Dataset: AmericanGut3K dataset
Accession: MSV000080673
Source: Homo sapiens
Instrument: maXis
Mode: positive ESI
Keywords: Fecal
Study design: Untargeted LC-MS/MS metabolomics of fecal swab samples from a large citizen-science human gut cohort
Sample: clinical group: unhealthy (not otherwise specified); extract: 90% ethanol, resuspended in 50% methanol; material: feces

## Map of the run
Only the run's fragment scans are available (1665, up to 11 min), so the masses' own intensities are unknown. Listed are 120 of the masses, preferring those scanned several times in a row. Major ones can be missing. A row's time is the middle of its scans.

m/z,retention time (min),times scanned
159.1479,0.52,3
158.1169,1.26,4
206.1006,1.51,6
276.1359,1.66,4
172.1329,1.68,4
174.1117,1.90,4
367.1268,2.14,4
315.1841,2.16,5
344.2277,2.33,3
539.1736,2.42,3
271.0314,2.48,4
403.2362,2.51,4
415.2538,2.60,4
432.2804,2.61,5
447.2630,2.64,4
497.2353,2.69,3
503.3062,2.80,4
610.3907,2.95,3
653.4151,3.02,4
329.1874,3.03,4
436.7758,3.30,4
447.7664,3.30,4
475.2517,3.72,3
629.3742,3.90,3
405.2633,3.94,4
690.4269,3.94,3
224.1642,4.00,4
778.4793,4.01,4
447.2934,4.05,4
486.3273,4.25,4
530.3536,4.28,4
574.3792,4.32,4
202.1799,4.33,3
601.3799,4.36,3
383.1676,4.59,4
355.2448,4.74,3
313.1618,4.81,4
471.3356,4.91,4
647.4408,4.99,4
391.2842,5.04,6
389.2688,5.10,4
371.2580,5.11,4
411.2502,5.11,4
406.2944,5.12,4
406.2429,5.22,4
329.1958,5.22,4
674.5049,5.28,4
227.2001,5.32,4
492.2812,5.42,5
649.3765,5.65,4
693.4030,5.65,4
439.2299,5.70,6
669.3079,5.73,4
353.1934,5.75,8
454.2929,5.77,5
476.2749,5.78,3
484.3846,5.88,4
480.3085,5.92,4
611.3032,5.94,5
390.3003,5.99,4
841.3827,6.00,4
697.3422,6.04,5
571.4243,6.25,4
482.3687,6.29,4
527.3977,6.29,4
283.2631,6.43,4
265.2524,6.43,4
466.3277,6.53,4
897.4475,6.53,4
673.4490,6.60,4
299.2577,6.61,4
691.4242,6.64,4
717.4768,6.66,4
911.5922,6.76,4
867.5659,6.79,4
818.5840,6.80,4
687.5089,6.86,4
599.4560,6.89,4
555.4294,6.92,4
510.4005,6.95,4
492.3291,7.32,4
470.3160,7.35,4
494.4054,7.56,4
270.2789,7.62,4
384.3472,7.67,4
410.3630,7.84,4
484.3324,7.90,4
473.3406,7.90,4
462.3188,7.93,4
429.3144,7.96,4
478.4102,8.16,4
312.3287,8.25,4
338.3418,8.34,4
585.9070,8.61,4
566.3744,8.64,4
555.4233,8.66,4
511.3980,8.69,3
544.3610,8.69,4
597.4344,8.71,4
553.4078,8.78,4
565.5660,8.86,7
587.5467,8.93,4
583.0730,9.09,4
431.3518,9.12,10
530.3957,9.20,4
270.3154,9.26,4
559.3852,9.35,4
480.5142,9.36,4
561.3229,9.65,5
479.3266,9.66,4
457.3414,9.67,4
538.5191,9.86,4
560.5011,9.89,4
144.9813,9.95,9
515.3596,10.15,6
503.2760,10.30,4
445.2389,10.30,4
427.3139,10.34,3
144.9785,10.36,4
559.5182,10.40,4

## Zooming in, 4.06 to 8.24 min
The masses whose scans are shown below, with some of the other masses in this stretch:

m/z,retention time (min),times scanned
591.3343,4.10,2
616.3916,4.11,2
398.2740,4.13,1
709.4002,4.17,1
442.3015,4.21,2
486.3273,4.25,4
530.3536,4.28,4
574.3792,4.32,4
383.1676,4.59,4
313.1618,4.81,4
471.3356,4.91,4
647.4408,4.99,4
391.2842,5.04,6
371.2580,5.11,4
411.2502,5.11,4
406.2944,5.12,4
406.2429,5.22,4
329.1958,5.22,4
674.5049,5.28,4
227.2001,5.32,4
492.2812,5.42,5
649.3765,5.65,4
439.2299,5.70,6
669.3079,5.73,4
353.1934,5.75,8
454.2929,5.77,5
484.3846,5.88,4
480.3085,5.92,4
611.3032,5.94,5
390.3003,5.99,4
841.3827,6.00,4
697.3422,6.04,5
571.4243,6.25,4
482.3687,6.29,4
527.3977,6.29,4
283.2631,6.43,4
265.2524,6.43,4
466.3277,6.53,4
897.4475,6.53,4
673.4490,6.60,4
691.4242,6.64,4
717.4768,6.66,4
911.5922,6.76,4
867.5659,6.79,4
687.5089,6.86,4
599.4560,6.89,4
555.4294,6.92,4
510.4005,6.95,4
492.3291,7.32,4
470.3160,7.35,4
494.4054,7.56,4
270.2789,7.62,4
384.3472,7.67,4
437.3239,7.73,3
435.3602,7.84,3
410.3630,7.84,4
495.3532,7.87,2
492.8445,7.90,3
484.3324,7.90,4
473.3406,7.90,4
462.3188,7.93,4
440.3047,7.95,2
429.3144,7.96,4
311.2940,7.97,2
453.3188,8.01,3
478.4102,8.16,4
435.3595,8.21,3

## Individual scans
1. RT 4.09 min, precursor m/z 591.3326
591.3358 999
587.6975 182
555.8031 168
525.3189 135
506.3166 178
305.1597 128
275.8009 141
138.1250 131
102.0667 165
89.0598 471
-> Fragments with one fitting formula: 89.0598 C4H9O2+.

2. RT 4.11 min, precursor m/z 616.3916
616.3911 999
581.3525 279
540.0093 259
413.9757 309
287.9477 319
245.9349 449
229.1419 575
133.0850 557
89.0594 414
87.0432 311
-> Best ion formula, uncertain: C28H58NO13+. A better scan would help confirm this. Much of the strong signal is not assigned to this ion.

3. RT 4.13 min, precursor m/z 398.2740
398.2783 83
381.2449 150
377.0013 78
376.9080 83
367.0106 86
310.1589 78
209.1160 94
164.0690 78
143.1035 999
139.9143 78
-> Best ion formula, uncertain: C18H40NO8+. A better scan would help confirm this. Much of the strong signal is not assigned to this ion.

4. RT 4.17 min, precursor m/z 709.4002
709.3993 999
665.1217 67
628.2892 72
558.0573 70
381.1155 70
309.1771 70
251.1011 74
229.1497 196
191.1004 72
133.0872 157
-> Best ion formula, uncertain: C32H62NaO15+. Another ion of the same compound would help confirm this.

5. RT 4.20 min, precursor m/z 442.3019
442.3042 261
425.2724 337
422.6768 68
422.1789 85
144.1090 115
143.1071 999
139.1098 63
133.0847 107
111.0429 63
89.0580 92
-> Tentatively CCCCCC(=O)OCCOCCOCCOCCOCCOCCOCCO (C20H40O9, [M+NH4]+). A better scan would help confirm this.
Ranked candidates for C20H40O9 [M+NH4]+:
0.62 CCCCCC(=O)OCCOCCOCCOCCOCCOCCOCCO
0.38 other
Peak formulas, by exact mass:
111.0429 = C6H7O2+
133.0847 = C6H13O3+
143.1071 = C8H15O2+
425.2724 = C20H41O9+ loss of NH3
442.3042 = precursor

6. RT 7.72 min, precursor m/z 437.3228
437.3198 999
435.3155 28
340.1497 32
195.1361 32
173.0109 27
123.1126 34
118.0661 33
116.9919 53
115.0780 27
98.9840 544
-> Best ion formula, uncertain: C24H46NaO5+. Another ion of the same compound would help confirm this.
Peak formulas, by exact mass:
195.1361 = C10H20NaO2+
437.3198 = precursor

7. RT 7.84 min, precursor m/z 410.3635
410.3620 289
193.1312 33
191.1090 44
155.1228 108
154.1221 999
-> Likely formula C25H47NO3 ([M+H]+, ion C25H48NO3+). A better scan would help confirm this.
Ranked candidates for C25H47NO3 [M+H]+:
0.19 CCCCCCCCCCCCCCCC(=O)NCC1(CC(=O)O)CCCCC1 (in silico)
0.81 other
Peak formulas, by exact mass:
154.1221 = C9H16NO+
410.3620 = precursor

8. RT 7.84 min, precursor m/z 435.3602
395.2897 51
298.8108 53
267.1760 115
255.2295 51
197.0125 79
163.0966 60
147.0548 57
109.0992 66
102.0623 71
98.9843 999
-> [M+H]+ of C24H51O4P; a weak lead is Tris(2-ethylhexyl)phosphate, CCCCC(CC)COP(=O)(OCC(CC)CCCC)OCC(CC)CCCC or something close to it.
Ranked candidates for C24H51O4P [M+H]+:
0.39 Tris(2-ethylhexyl)phosphate, CCCCC(CC)COP(=O)(OCC(CC)CCCC)OCC(CC)CCCC
0.07 didodecyl hydrogen phosphate, CCCCCCCCCCCCOP(=O)(O)OCCCCCCCCCCCC
0.05 trioctyl phosphate, CCCCCCCCOP(=O)(OCCCCCCCC)OCCCCCCCC
0.49 other
Peak formulas, by exact mass:
98.9843 = H4O4P+

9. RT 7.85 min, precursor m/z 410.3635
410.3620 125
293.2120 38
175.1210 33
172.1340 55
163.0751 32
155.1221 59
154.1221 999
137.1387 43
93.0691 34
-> Likely formula C25H47NO3 ([M+H]+, ion C25H48NO3+). A better scan would help confirm this.
Ranked candidates for C25H47NO3 [M+H]+:
0.19 CCCCCCCCCCCCCCCC(=O)NCC1(CC(=O)O)CCCCC1 (in silico)
0.81 other
Peak formulas, by exact mass:
154.1221 = C9H16NO+
172.1340 = C9H18NO2+
410.3620 = precursor

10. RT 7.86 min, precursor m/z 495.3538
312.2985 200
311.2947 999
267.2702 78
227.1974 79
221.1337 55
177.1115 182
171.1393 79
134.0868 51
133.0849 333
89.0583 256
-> Best ion formula, uncertain: C24H52N2O6P+. A better scan would help confirm this.
Peak formulas, by exact mass:
311.2947 = C20H39O2+

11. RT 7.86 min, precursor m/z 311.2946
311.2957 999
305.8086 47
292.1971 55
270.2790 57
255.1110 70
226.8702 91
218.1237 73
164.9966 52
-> Likely formula C20H38O2 ([M+H]+, ion C20H39O2+).

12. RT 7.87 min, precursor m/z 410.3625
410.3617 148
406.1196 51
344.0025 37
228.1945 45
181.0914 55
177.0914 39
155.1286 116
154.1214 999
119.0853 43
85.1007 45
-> Best ion formula, uncertain: C25H48NO3+.
Peak formulas, by exact mass:
85.1007 = C6H13+
119.0853 = C9H11+
154.1214 = C9H16NO+
228.1945 = C13H26NO2+
410.3617 = precursor

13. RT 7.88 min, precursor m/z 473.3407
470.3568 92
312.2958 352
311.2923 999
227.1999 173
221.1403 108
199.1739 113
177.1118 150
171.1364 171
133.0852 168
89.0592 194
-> Fragments with one fitting formula: 89.0592 C4H9O2+.

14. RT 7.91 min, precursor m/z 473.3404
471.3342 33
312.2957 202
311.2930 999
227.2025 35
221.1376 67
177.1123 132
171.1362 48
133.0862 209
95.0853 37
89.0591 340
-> Fragments with one fitting formula: 133.0862 C6H13O3+, 89.0591 C4H9O2+.

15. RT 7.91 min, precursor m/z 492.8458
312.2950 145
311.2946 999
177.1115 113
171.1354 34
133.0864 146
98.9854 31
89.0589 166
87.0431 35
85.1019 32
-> Fragments with one fitting formula: 133.0864 C6H13O3+, 89.0589 C4H9O2+.

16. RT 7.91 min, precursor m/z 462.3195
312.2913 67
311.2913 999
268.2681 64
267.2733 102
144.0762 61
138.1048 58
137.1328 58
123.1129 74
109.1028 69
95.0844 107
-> Best ion formula, uncertain: C27H44NO5+. A better scan would help confirm this. Much of the strong signal is not assigned to this ion.

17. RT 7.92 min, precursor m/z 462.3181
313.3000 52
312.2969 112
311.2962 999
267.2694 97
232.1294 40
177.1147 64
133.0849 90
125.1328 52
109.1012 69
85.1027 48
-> Best ion formula, uncertain: C27H44NO5+. A better scan would help confirm this.

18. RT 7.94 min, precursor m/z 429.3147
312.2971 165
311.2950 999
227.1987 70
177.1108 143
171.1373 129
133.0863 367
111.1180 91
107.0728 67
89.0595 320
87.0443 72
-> Fragments with one fitting formula: 133.0863 C6H13O3+, 89.0595 C4H9O2+, 87.0443 C4H7O2+.

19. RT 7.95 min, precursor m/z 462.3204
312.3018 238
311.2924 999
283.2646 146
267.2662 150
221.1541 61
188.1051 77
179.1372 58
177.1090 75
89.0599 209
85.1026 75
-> Best ion formula, uncertain: C27H44NO5+.
Peak formulas, by exact mass:
221.1541 = C14H21O2+
267.2662 = C18H35O+
311.2924 = C20H39O2+

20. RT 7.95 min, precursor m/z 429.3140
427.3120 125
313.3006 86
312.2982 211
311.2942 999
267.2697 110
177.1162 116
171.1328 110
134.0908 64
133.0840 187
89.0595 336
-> Fragments with one fitting formula: 89.0595 C4H9O2+.

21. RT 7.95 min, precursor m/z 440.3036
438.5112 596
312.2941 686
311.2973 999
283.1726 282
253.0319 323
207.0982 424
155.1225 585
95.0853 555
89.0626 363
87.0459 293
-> Fragments with one fitting formula: 95.0853 C7H11+.

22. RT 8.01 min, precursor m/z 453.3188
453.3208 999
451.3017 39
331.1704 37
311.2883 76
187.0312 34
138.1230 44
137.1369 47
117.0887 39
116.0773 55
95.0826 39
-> Best ion formula, uncertain: C24H46NaO6+.

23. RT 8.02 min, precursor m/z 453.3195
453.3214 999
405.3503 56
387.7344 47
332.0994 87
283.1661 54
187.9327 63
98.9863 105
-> Best ion formula, uncertain: C26H45O6+. A better scan would help confirm this.

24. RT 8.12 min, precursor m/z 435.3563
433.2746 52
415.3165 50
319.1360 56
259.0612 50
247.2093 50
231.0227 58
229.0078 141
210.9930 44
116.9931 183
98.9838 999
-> [M+Na]+ of C24H48N2O3; a weak lead is 2-amino-6-(octadecanoylamino)hexanoic acid, CCCCCCCCCCCCCCCCCC(=O)NCCCCC(N)C(=O)O or something close to it.

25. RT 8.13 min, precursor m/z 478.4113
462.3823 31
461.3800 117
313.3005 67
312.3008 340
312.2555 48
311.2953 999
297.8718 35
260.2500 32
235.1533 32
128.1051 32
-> Ion formula C26H56NO6+; adduct and structure open. Much of the strong signal is not assigned to this ion.

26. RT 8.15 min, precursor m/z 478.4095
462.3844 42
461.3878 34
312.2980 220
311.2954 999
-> Ion formula C26H56NO6+; adduct and structure open. Much of the strong signal is not assigned to this ion.

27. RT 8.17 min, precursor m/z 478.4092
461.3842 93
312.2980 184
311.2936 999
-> Ion formula C26H56NO6+; adduct and structure open. Much of the strong signal is not assigned to this ion.

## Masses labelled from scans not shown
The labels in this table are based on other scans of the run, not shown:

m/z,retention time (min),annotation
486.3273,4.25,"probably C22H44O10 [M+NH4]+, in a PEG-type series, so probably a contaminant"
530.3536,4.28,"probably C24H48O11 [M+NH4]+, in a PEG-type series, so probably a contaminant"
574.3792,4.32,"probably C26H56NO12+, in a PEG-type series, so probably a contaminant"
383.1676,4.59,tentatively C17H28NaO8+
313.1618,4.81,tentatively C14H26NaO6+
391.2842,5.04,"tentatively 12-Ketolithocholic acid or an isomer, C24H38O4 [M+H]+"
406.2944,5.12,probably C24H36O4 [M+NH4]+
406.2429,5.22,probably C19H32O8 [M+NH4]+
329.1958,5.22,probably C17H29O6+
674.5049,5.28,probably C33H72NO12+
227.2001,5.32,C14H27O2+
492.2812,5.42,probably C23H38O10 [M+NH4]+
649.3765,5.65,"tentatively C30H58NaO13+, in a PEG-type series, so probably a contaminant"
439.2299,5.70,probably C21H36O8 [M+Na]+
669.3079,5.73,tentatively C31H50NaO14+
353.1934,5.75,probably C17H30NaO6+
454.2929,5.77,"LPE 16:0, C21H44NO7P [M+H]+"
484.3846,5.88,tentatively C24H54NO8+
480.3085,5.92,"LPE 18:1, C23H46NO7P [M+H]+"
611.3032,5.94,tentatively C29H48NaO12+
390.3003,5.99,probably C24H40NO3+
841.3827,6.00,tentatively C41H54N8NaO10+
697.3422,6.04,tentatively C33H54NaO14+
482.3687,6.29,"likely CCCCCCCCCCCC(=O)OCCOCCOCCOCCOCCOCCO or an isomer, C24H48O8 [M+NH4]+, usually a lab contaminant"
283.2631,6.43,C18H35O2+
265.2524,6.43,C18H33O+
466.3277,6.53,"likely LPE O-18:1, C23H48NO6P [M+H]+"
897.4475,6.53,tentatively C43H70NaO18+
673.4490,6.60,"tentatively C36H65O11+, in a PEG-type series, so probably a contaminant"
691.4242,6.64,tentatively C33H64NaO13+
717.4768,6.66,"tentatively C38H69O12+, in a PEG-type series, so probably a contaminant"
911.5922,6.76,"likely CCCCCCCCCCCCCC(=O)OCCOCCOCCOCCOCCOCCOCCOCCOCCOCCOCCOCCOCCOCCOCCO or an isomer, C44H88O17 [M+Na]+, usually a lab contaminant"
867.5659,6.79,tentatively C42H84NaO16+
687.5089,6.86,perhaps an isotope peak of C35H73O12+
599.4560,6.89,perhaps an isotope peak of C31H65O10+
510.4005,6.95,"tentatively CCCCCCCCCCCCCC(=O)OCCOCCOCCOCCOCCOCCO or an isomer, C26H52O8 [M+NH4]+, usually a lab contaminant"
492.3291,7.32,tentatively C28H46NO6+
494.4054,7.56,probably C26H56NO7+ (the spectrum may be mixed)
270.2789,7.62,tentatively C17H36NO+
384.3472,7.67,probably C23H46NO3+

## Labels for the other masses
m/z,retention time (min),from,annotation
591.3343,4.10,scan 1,no label
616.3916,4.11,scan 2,tentatively C28H58NO13+ (the spectrum may be mixed)
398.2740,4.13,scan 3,"tentatively C18H40NO8+ (the spectrum may be mixed), in a PEG-type series, so probably a contaminant"
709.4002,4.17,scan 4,tentatively C32H62NaO15+
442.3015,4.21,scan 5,"tentatively CCCCCC(=O)OCCOCCOCCOCCOCCOCCOCCO, C20H40O9 [M+NH4]+, usually a lab contaminant"
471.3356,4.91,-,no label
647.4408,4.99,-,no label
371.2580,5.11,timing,probably [M+H-H2O]+ of the molecule that gives 406.2944 (C24H36O4)
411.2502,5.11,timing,probably [M+Na]+ of the molecule that gives 406.2944 (C24H36O4)
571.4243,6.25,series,"likely an ethoxylated polymer, one of a series with steps of C2H4O"
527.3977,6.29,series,"likely an ethoxylated polymer, one of a series with steps of C2H4O"
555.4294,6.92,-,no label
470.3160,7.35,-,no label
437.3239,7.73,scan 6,tentatively C24H46NaO5+
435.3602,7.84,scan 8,"tentatively Tris(2-ethylhexyl)phosphate or an isomer, C24H51O4P [M+H]+, usually a lab contaminant"
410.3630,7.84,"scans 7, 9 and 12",probably C25H47NO3 [M+H]+
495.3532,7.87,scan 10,tentatively C24H52N2O6P+
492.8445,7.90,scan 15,no label
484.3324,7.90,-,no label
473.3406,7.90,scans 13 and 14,no label
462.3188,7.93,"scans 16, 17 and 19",tentatively C27H44NO5+ (the spectrum may be mixed)
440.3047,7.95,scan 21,no label
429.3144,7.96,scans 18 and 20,no label
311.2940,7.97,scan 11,probably C20H38O2 [M+H]+
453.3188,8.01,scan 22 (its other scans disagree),tentatively C24H46NaO6+
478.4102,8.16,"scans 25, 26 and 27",probably C26H56NO6+ (the spectrum may be mixed)
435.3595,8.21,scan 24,"tentatively 2-amino-6-(octadecanoylamino)hexanoic acid or an isomer, C24H48N2O3 [M+Na]+"

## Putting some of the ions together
- At 5.12 min, 3 masses probably come from one molecule, C24H36O4: 406.2944 [M+NH4]+, 411.2502 [M+Na]+ and 371.2580 [M+H-H2O]+.